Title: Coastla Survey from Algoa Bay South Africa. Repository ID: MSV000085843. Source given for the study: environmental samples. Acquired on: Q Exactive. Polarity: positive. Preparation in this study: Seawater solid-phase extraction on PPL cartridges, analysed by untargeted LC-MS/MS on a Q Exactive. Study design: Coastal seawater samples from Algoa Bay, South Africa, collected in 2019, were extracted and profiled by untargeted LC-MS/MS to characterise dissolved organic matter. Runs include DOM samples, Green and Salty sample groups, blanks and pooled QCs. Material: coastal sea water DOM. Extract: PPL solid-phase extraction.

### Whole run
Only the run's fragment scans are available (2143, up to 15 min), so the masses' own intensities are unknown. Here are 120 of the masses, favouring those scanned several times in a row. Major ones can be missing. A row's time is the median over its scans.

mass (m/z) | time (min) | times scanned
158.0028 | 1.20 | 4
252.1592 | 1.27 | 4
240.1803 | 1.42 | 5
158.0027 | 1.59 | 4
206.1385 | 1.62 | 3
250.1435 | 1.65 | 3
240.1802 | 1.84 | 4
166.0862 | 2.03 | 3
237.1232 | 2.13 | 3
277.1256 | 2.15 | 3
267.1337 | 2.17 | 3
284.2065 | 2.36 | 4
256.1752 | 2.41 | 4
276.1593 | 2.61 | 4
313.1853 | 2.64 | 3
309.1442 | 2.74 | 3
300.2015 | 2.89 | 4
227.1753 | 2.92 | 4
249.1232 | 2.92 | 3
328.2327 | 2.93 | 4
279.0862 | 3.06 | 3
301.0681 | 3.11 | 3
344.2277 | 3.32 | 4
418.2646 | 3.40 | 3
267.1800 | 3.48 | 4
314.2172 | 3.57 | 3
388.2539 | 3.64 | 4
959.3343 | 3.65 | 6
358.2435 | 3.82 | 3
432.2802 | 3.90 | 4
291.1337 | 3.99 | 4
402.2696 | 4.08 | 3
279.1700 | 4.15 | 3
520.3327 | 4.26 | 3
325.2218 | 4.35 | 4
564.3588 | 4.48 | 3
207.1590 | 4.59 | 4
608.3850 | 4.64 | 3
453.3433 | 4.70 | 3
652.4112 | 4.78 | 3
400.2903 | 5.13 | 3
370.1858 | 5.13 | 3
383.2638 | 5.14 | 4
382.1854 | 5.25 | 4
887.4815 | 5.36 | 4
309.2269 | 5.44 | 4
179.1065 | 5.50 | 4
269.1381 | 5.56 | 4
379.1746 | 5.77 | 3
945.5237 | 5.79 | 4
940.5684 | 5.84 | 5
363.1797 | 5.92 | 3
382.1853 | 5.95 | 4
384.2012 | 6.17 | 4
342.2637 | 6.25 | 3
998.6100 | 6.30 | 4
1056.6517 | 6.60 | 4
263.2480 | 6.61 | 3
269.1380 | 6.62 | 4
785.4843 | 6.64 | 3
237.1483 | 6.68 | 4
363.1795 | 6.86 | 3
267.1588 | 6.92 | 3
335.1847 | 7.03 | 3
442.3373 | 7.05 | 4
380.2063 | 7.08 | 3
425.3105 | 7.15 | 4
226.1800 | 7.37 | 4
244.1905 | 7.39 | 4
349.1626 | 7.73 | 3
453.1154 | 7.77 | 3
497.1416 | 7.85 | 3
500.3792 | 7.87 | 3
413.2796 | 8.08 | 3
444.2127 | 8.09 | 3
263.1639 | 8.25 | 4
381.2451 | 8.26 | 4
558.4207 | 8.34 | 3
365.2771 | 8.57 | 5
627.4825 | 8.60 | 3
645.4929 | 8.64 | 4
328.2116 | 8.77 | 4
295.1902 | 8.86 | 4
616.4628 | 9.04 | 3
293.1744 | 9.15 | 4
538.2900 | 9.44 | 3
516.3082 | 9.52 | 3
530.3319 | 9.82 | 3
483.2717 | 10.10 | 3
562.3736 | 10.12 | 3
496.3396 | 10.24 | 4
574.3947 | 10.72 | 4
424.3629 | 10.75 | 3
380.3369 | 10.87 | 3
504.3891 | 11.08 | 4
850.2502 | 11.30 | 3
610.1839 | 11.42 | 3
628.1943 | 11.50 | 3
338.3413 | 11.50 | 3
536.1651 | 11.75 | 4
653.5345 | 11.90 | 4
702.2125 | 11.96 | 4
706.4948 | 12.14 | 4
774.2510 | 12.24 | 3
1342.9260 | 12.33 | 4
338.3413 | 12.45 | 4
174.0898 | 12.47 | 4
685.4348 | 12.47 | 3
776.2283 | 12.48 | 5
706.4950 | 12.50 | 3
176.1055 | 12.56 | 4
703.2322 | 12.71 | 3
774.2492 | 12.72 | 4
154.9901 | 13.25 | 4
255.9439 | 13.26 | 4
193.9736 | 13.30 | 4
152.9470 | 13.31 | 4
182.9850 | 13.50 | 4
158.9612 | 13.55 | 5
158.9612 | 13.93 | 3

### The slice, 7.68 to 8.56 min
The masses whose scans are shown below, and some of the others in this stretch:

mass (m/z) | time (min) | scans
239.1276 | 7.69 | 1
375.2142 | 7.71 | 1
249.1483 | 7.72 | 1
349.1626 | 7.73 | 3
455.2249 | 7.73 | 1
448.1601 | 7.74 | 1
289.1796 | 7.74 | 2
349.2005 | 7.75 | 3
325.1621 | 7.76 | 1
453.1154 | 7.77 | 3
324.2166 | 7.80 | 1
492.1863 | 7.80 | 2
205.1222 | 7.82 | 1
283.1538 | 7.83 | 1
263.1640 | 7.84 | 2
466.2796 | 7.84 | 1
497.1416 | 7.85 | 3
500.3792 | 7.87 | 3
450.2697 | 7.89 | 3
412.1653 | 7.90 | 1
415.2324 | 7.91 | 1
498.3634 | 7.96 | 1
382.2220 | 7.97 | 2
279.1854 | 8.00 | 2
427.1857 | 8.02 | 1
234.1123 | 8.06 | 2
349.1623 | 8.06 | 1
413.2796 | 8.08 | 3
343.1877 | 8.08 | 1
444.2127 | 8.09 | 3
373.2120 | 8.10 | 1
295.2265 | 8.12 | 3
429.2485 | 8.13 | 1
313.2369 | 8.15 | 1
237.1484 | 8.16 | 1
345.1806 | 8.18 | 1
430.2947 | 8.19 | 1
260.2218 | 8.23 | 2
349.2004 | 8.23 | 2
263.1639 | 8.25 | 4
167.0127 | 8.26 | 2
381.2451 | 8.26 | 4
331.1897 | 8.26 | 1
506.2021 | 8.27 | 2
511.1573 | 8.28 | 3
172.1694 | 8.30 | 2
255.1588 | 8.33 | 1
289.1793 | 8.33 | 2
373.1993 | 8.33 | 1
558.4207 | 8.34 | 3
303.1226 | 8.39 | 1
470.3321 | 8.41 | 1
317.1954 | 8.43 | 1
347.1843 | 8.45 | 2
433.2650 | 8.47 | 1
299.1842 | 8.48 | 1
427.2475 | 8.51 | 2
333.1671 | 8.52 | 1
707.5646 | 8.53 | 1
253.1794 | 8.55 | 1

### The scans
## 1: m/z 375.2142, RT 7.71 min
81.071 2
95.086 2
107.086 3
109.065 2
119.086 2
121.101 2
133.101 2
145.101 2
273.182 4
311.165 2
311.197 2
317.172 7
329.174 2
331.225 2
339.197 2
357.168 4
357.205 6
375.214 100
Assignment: C20H32NaO5+; most likely C20H32O5 as [M+Na]+. No structure assigned. Confidence 0.90.
Assigned peaks: 81.071: C6H9+; 95.086: C7H11+; 107.086: C8H11+; 109.065: C7H9O+; 119.086: C9H11+; 121.101: C9H13+; 133.101: C10H13+; 145.101: C11H13+; 317.172: C17H26NaO4+; 329.174: C18H26NaO4+; 331.225: C19H32NaO3+; 357.205: C20H30NaO4+; 375.214: C20H32NaO5+ (precursor)

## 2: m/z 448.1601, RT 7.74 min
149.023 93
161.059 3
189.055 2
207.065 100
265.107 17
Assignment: The ion is C22H26NO9+. Confidence 1.00.
Assigned peaks: 149.023: C8H5O3+; 207.065: C11H11O4+; 265.107: C14H17O5+

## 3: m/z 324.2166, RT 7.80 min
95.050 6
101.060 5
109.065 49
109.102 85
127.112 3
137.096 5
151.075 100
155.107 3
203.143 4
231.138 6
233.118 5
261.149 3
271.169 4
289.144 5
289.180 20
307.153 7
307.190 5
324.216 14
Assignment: The ion is C18H30NO4+. Confidence 1.00.
Assigned peaks: 95.050: C6H7O+; 101.060: C5H9O2+; 109.065: C7H9O+; 109.102: C8H13+; 137.096: C9H13O+; 151.075: C9H11O2+; 203.143: C14H19O+; 231.138: C15H19O2+; 289.180: C18H25O3+; 307.190: C18H27O4+; 324.216: C18H30NO4+ (precursor)

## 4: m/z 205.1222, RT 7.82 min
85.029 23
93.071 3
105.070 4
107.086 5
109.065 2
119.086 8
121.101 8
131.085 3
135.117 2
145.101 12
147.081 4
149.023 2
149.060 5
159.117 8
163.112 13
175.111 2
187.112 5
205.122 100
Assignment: The ion is C13H17O2+. Confidence 1.00.
Assigned peaks: 85.029: C4H5O2+; 93.071: C7H9+; 105.070: C8H9+; 107.086: C8H11+; 109.065: C7H9O+; 119.086: C9H11+; 121.101: C9H13+; 131.085: C10H11+; 135.117: C10H15+; 145.101: C11H13+; 147.081: C10H11O+; 149.060: C9H9O2+; 159.117: C12H15+; 163.112: C11H15O+; 175.111: C12H15O+; 187.112: C13H15O+; 205.122: C13H17O2+ (precursor)

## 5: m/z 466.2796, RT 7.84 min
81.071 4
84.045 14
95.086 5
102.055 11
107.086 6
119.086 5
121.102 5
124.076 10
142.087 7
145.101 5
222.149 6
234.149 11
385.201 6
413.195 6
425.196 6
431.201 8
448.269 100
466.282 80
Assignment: The ion is C25H40NO7+. Confidence 1.00.
Assigned peaks: 81.071: C6H9+; 84.045: C4H6NO+; 95.086: C7H11+; 102.055: C4H8NO2+; 107.086: C8H11+; 119.086: C9H11+; 121.102: C9H13+; 124.076: C7H10NO+; 142.087: C7H12NO2+; 145.101: C11H13+; 222.149: C13H20NO2+; 234.149: C14H20NO2+; 385.201: C23H29O5+; 448.269: C25H38NO6+; 466.282: C25H40NO7+ (precursor)

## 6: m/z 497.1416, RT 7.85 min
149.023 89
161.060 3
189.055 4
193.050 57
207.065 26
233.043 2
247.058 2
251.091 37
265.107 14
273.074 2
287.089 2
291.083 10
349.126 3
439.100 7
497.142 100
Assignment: C24H26NaO10+; most likely C24H26O10 as [M+Na]+. No structure assigned. Confidence 0.99.
Assigned peaks: 149.023: C8H5O3+; 189.055: C11H9O3+; 193.050: C10H9O4+; 207.065: C11H11O4+; 251.091: C13H15O5+; 265.107: C14H17O5+; 439.100: C21H20NaO9+; 497.142: C24H26NaO10+ (precursor)

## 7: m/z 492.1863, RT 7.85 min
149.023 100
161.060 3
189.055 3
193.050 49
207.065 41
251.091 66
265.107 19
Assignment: Elutes with scan 6, and together they fit one molecule, C24H26O10, as [M+Na]+ there and [M+NH4]+ here. The ion is then C24H30NO10+.
Assigned peaks: 149.023: C8H5O3+; 193.050: C10H9O4+; 207.065: C11H11O4+; 251.091: C13H15O5+

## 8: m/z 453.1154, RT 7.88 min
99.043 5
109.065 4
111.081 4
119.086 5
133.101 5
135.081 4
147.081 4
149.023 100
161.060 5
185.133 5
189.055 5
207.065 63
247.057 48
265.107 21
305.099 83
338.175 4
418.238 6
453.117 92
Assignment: C22H22NaO9+; most likely C22H22O9 as [M+Na]+. No structure assigned. Confidence 0.98.
Assigned peaks: 109.065: C7H9O+; 111.081: C7H11O+; 119.086: C9H11+; 133.101: C10H13+; 135.081: C9H11O+; 147.081: C10H11O+; 149.023: C8H5O3+; 161.060: C10H9O2+; 185.133: C14H17+; 189.055: C11H9O3+; 207.065: C11H11O4+; 247.057: C11H12NaO5+; 265.107: C14H17O5+; 305.099: C14H18NaO6+; 453.117: C22H22NaO9+ (precursor)

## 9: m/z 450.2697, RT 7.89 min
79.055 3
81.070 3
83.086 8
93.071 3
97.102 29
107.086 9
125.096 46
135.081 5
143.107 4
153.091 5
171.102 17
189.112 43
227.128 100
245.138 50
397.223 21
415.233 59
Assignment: Best ion formula, uncertain: C21H40NO9+.
Assigned peaks: 83.086: C6H11+; 97.102: C7H13+; 107.086: C8H11+; 125.096: C8H13O+; 135.081: C9H11O+; 153.091: C9H13O2+; 171.102: C9H15O3+; 189.112: C9H17O4+; 227.128: C12H19O4+; 245.138: C12H21O5+; 397.223: C21H33O7+; 415.233: C21H35O8+

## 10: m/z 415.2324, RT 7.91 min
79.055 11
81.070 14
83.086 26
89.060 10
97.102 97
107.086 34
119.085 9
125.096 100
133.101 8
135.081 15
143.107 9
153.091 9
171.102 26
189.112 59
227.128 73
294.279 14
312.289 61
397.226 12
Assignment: The ion is C21H35O8+. Confidence 0.91.
Assigned peaks: 79.055: C6H7+; 81.070: C6H9+; 83.086: C6H11+; 89.060: C4H9O2+; 97.102: C7H13+; 107.086: C8H11+; 119.085: C9H11+; 125.096: C8H13O+; 133.101: C10H13+; 135.081: C9H11O+; 143.107: C8H15O2+; 153.091: C9H13O2+; 171.102: C9H15O3+; 189.112: C9H17O4+; 227.128: C12H19O4+

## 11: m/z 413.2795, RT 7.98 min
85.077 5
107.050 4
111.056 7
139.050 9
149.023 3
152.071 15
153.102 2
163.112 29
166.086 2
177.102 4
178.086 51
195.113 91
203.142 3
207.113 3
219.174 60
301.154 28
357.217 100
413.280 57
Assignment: C25H37N2O3+; most likely C25H36N2O3 as [M+H]+. No structure assigned. Confidence 0.96.
Assigned peaks: 85.077: C4H9N2+; 107.050: C7H7O+; 111.056: C5H7N2O+; 139.050: C6H7N2O2+; 152.071: C8H10NO2+; 163.112: C11H15O+; 177.102: C10H13N2O+; 178.086: C10H12NO2+; 195.113: C10H15N2O2+; 219.174: C15H23O+; 301.154: C17H21N2O3+; 357.217: C21H29N2O3+; 413.280: C25H37N2O3+ (precursor)

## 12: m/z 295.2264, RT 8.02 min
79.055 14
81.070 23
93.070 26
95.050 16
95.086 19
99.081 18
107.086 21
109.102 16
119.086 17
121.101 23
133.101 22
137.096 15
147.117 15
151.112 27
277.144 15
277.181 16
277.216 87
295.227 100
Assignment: The ion is C18H31O3+. Confidence 1.00. Class: Fatty Acyls.
Assigned peaks: 79.055: C6H7+; 81.070: C6H9+; 93.070: C7H9+; 95.050: C6H7O+; 95.086: C7H11+; 99.081: C6H11O+; 107.086: C8H11+; 109.102: C8H13+; 119.086: C9H11+; 121.101: C9H13+; 133.101: C10H13+; 137.096: C9H13O+; 147.117: C11H15+; 151.112: C10H15O+; 277.216: C18H29O2+; 295.227: C18H31O3+ (precursor)

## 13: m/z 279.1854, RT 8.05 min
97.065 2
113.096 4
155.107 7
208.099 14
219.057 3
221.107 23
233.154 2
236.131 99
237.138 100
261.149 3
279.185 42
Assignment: C19H23N2+; most likely C19H22N2 as [M+H]+. No structure assigned. Confidence 0.90.
Assigned peaks: 208.099: C14H12N2+•; 221.107: C15H13N2+; 236.131: C16H16N2+•; 237.138: C16H17N2+; 279.185: C19H23N2+ (precursor)
Chance of each structure for C19H22N2 [M+H]+: CCN(c1ccc(-c2cc3ccccc3[nH]2)cc1)C(C)C (in silico), p=0.10; other, p=0.90

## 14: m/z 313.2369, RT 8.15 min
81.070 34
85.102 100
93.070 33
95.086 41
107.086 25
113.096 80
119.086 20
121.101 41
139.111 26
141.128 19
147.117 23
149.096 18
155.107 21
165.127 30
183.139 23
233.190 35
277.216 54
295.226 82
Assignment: The ion is C18H33O4+. Confidence 0.99.
Assigned peaks: 81.070: C6H9+; 85.102: C6H13+; 93.070: C7H9+; 95.086: C7H11+; 107.086: C8H11+; 113.096: C7H13O+; 119.086: C9H11+; 121.101: C9H13+; 139.111: C9H15O+; 141.128: C9H17O+; 147.117: C11H15+; 149.096: C10H13O+; 155.107: C9H15O2+; 165.127: C11H17O+; 183.139: C11H19O2+; 233.190: C16H25O+
Chance of each structure for C18H32O4 [M+H]+: 10,12-dioxooctadecanoic acid, CCCCCCC(=O)CC(=O)CCCCCCCCC(=O)O, p=0.13; other, p=0.87

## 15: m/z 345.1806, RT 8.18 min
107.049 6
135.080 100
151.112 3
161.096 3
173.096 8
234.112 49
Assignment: The ion is C19H25N2O4+. Confidence 0.97.
Assigned peaks: 107.049: C7H7O+; 135.080: C9H11O+; 173.096: C12H13O+; 234.112: C13H16NO3+

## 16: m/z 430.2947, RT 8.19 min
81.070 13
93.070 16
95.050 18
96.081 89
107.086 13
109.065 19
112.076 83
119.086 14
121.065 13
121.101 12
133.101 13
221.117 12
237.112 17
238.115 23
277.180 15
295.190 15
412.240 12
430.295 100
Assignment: The ion is C26H40NO4+. Confidence 1.00.
Assigned peaks: 81.070: C6H9+; 93.070: C7H9+; 95.050: C6H7O+; 96.081: C6H10N+; 107.086: C8H11+; 109.065: C7H9O+; 112.076: C6H10NO+; 119.086: C9H11+; 121.065: C8H9O+; 121.101: C9H13+; 133.101: C10H13+; 221.117: C13H17O3+; 237.112: C13H17O4+; 277.180: C17H25O3+; 295.190: C17H27O4+; 430.295: C26H40NO4+ (precursor)

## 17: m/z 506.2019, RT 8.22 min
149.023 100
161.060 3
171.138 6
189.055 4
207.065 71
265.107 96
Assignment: C25H32NO10+; most likely C25H28O10 as [M+NH4]+. No structure assigned. Confidence 0.96. Class: Carboxylic acids and derivatives.
Assigned peaks: 149.023: C8H5O3+; 171.138: C10H19O2+; 207.065: C11H11O4+; 265.107: C14H17O5+
Chance of each structure for C25H28O10 [M+NH4]+: CC(O)COC(=O)c1ccc(C(=O)OCC(C)OC(=O)c2ccc(C(=O)OCC(C)O)cc2)cc1, p=0.06; CC(O)COC(=O)c1ccccc1C(=O)OCC(C)OC(=O)c1ccccc1C(=O)OCC(C)O (in silico), p=0.04; other, p=0.90

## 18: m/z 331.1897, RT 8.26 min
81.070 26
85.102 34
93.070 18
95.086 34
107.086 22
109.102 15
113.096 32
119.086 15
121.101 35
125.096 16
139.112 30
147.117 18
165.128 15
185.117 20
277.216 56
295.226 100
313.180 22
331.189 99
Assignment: Neutral losses: H2O to 313.180. Low-mass fragments fit 165.128 C11H17O+, 139.112 C9H15O+, 125.096 C8H13O+, 121.101 C9H13+, 119.086 C9H11+, 113.096 C7H13O+, 109.102 C8H13+, 107.086 C8H11+, 95.086 C7H11+, 93.070 C7H9+, 85.102 C6H13+, 81.070 C6H9+.

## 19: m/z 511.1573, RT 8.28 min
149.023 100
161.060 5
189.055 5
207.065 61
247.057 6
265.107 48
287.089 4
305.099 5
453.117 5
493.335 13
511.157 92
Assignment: Appears at about the same time as scan 17, and the two masses fit one molecule, C25H28O10, as [M+NH4]+ there and [M+Na]+ here. Tentatively CC(O)COC(=O)c1ccc(C(=O)OCC(C)OC(=O)c2ccc(C(=O)OCC(C)O)cc2)cc1 or a related isomer (C25H28O10, [M+Na]+). Confidence 0.50.
Assigned peaks: 149.023: C8H5O3+; 161.060: C10H9O2+; 189.055: C11H9O3+; 207.065: C11H11O4+; 265.107: C14H17O5+; 287.089: C14H16NaO5+; 453.117: C22H22NaO9+; 511.157: C25H28NaO10+ (precursor)
Chance of each structure for C25H28O10 [M+Na]+: CC(O)COC(=O)c1ccc(C(=O)OCC(C)OC(=O)c2ccc(C(=O)OCC(C)O)cc2)cc1, p=0.25; CC(O)COC(=O)c1ccccc1C(=O)OCC(C)OC(=O)c1ccccc1C(=O)OCC(C)O (in silico), p=0.06; other, p=0.69

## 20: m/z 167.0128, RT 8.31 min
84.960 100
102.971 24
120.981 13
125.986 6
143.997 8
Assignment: Likely inorganic or metal-containing ion. Confidence 0.80.

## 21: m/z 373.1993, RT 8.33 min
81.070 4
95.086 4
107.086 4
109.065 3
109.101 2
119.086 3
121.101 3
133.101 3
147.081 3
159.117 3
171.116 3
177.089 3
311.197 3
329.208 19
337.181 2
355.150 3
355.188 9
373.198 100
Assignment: Low-mass fragments fit 133.101 C10H13+, 121.101 C9H13+, 119.086 C9H11+, 109.101 C8H13+, 109.065 C7H9O+, 107.086 C8H11+, 95.086 C7H11+, 81.070 C6H9+.

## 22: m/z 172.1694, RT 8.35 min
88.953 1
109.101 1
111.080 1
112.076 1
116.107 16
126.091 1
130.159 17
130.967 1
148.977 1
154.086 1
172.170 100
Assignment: C10H22NO+; most likely C10H21NO as [M+H]+. No structure assigned. Confidence 0.97.
Assigned peaks: 109.101: C8H13+; 116.107: C6H14NO+; 130.159: C8H20N+; 172.170: C10H22NO+ (precursor)
Chance of each structure for C10H21NO [M+H]+: N,N-Dibutylacetamide, CCCCN(CCCC)C(C)=O, p=0.17; other, p=0.83

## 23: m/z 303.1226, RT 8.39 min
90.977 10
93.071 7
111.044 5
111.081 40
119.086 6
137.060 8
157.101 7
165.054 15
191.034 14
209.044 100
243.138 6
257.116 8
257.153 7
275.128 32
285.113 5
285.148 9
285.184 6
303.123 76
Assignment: The ion is C17H19O5+. Confidence 0.99.
Assigned peaks: 93.071: C7H9+; 111.044: C6H7O2+; 111.081: C7H11O+; 119.086: C9H11+; 137.060: C8H9O2+; 157.101: C12H13+; 165.054: C9H9O3+; 191.034: C10H7O4+; 209.044: C10H9O5+; 275.128: C16H19O4+; 285.113: C17H17O4+; 303.123: C17H19O5+ (precursor)

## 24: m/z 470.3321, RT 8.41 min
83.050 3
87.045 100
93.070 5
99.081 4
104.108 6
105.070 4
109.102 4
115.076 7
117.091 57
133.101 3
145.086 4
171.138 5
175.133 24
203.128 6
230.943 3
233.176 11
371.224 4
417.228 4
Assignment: C22H48NO9+; most likely C22H44O9 as [M+NH4]+. No structure assigned. Confidence 0.95.
Assigned peaks: 87.045: C4H7O2+; 93.070: C7H9+; 115.076: C6H11O2+; 117.091: C6H13O2+; 145.086: C7H13O3+; 171.138: C10H19O2+; 175.133: C9H19O3+; 203.128: C10H19O4+; 233.176: C12H25O4+

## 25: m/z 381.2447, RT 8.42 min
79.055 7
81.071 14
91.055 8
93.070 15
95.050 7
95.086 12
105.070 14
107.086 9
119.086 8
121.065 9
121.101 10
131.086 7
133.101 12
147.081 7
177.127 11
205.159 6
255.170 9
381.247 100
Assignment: Low-mass fragments fit 133.101 C10H13+, 131.086 C10H11+, 121.101 C9H13+, 121.065 C8H9O+, 119.086 C9H11+, 107.086 C8H11+, 105.070 C8H9+, 95.086 C7H11+, 95.050 C6H7O+, 93.070 C7H9+, 91.055 C7H7+, 81.071 C6H9+, 79.055 C6H7+. Often a marker: 91.055 (benzyl or tropylium); isomers are possible. Ranked ion formulas (unconfirmed): C22H37O3S+ 0.18.

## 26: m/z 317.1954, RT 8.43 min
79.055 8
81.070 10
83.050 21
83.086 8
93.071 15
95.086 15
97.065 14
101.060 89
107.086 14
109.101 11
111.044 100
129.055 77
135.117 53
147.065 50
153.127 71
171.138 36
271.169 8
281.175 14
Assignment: C16H29O6+; most likely C16H28O6 as [M+H]+. No structure assigned. Confidence 0.97.
Assigned peaks: 79.055: C6H7+; 81.070: C6H9+; 83.050: C5H7O+; 83.086: C6H11+; 93.071: C7H9+; 95.086: C7H11+; 97.065: C6H9O+; 101.060: C5H9O2+; 107.086: C8H11+; 109.101: C8H13+; 111.044: C6H7O2+; 129.055: C6H9O3+; 135.117: C10H15+; 147.065: C6H11O4+; 153.127: C10H17O+; 171.138: C10H19O2+; 281.175: C16H25O4+

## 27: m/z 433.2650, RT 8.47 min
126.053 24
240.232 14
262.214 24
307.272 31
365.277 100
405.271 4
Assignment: Ranked ion formulas (unconfirmed): C19H37N4O7+ 0.21.

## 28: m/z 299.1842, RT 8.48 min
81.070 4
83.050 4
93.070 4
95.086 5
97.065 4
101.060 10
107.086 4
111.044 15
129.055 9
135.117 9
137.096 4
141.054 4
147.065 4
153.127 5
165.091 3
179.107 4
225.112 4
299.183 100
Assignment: Neutral losses: C6H10O4 to 153.127. Low-mass fragments fit 137.096 C9H13O+, 135.117 C10H15+, 129.055 C6H9O3+, 111.044 C6H7O2+, 107.086 C8H11+, 101.060 C5H9O2+, 97.065 C6H9O+, 95.086 C7H11+, 93.070 C7H9+, 81.070 C6H9+. Ranked ion formulas (unconfirmed): C16H27O5+ 0.41. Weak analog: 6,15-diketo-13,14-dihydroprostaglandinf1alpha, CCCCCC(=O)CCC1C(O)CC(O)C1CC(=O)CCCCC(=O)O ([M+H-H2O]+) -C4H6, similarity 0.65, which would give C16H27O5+.

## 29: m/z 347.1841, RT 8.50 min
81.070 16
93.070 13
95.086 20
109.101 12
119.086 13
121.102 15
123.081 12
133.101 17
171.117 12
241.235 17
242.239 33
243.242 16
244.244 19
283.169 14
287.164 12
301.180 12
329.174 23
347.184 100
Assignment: Neutral losses: H2O to 329.174, CH2O2 to 301.180, C2H4O2 to 287.164, CH2O2 + H2O to 283.169. Low-mass fragments fit 171.117 C13H15+, 133.101 C10H13+, 123.081 C8H11O+, 121.102 C9H13+, 119.086 C9H11+, 109.101 C8H13+, 95.086 C7H11+, 93.070 C7H9+, 81.070 C6H9+.

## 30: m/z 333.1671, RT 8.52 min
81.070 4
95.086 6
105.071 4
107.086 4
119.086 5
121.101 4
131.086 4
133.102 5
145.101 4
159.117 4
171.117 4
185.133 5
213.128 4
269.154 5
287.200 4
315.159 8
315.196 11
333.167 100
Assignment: Best ion formula, uncertain: C17H26NaO5+. Confidence 0.61.
Assigned peaks: 81.070: C6H9+; 95.086: C7H11+; 105.071: C8H9+; 107.086: C8H11+; 119.086: C9H11+; 121.101: C9H13+; 131.086: C10H11+; 133.102: C10H13+; 145.101: C11H13+; 159.117: C12H15+; 171.117: C13H15+; 185.133: C14H17+; 213.128: C15H17O+; 333.167: C17H26NaO5+ (precursor)

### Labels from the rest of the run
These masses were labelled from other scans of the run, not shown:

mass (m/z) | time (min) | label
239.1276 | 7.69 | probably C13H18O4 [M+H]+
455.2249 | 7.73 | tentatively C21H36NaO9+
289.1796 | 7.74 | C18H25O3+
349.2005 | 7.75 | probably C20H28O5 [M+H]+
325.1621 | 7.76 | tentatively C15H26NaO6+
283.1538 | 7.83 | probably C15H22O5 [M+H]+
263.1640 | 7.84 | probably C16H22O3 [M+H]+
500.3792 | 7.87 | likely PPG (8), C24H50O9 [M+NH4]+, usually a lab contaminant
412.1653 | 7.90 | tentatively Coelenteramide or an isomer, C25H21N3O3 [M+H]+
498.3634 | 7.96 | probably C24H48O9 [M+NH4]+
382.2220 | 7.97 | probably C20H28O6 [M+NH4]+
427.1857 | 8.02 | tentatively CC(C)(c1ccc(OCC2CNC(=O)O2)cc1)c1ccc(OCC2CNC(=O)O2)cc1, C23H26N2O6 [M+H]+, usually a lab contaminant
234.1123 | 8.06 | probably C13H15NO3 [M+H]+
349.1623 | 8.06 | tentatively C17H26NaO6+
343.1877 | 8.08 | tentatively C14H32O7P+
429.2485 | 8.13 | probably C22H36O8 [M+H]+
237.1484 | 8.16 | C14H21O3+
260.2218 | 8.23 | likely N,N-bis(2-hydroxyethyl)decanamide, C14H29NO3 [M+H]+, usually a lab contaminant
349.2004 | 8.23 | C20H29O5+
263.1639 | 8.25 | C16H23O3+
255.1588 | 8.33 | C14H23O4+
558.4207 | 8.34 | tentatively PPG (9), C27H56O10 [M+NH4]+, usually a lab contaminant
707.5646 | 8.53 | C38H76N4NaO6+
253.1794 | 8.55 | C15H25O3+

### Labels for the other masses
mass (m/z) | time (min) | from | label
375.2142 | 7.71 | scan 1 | probably C20H32O5 [M+Na]+
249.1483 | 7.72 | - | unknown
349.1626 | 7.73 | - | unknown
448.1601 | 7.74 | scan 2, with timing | probably [M+NH4]+ of the molecule that gives 453.1154 (C22H22O9)
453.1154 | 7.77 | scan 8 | probably C22H22O9 [M+Na]+
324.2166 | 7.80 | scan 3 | C18H30NO4+
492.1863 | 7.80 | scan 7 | probably C24H26O10 [M+NH4]+
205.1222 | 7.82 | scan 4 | C13H17O2+
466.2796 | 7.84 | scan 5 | C25H40NO7+
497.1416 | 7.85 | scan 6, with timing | probably [M+Na]+ of the molecule that gives 492.1863 (C24H26O10)
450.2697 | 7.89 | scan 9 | tentatively C21H40NO9+
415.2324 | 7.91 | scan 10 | C21H35O8+
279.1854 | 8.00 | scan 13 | probably C19H22N2 [M+H]+
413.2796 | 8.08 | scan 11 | probably C25H36N2O3 [M+H]+
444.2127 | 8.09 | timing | probably [M+NH4]+ of the molecule that gives 427.1857 (C23H26N2O6), usually a lab contaminant
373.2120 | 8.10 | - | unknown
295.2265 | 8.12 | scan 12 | C18H31O3+
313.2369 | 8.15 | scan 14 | C18H33O4+
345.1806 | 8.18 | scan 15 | C19H25N2O4+
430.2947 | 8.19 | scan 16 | C26H40NO4+
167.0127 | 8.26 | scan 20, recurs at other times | probably an inorganic or metal-containing ion (perhaps background, or a peak's tail)
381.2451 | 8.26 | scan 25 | unknown
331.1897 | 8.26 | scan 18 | unknown
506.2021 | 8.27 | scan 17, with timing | probably [M+NH4]+ of the molecule that gives 511.1573 (C25H28O10), usually a lab contaminant
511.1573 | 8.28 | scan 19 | tentatively CC(O)COC(=O)c1ccc(C(=O)OCC(C)OC(=O)c2ccc(C(=O)OCC(C)O)cc2)cc1 or an isomer, C25H28O10 [M+Na]+, usually a lab contaminant
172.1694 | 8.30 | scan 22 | probably C10H21NO [M+H]+
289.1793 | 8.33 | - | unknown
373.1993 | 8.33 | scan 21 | unknown
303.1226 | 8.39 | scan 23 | C17H19O5+
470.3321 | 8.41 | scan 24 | probably C22H44O9 [M+NH4]+
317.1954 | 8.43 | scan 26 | probably C16H28O6 [M+H]+
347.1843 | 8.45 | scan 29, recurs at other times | unknown (perhaps background, or a peak's tail)
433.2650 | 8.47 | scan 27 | unknown
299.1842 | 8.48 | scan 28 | unknown
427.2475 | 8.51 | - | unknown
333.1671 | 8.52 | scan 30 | tentatively C17H26NaO5+

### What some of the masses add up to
- At 7.77 min, 2 masses probably come from one molecule, C22H22O9: 453.1154 [M+Na]+ and 448.1601 [M+NH4]+.
- At 7.80 min, 2 masses probably come from one molecule, C24H26O10: 492.1863 [M+NH4]+ and 497.1416 [M+Na]+.
- At 8.02 min, 2 masses probably come from one molecule, tentatively CC(C)(c1ccc(OCC2CNC(=O)O2)cc1)c1ccc(OCC2CNC(=O)O2)cc1 (C23H26N2O6), usually a lab contaminant: 427.1857 [M+H]+ and 444.2127 [M+NH4]+.
- At 8.28 min, 2 masses probably come from one molecule, tentatively CC(O)COC(=O)c1ccc(C(=O)OCC(C)OC(=O)c2ccc(C(=O)OCC(C)O)cc2)cc1 or an isomer (C25H28O10), usually a lab contaminant: 511.1573 [M+Na]+ and 506.2021 [M+NH4]+.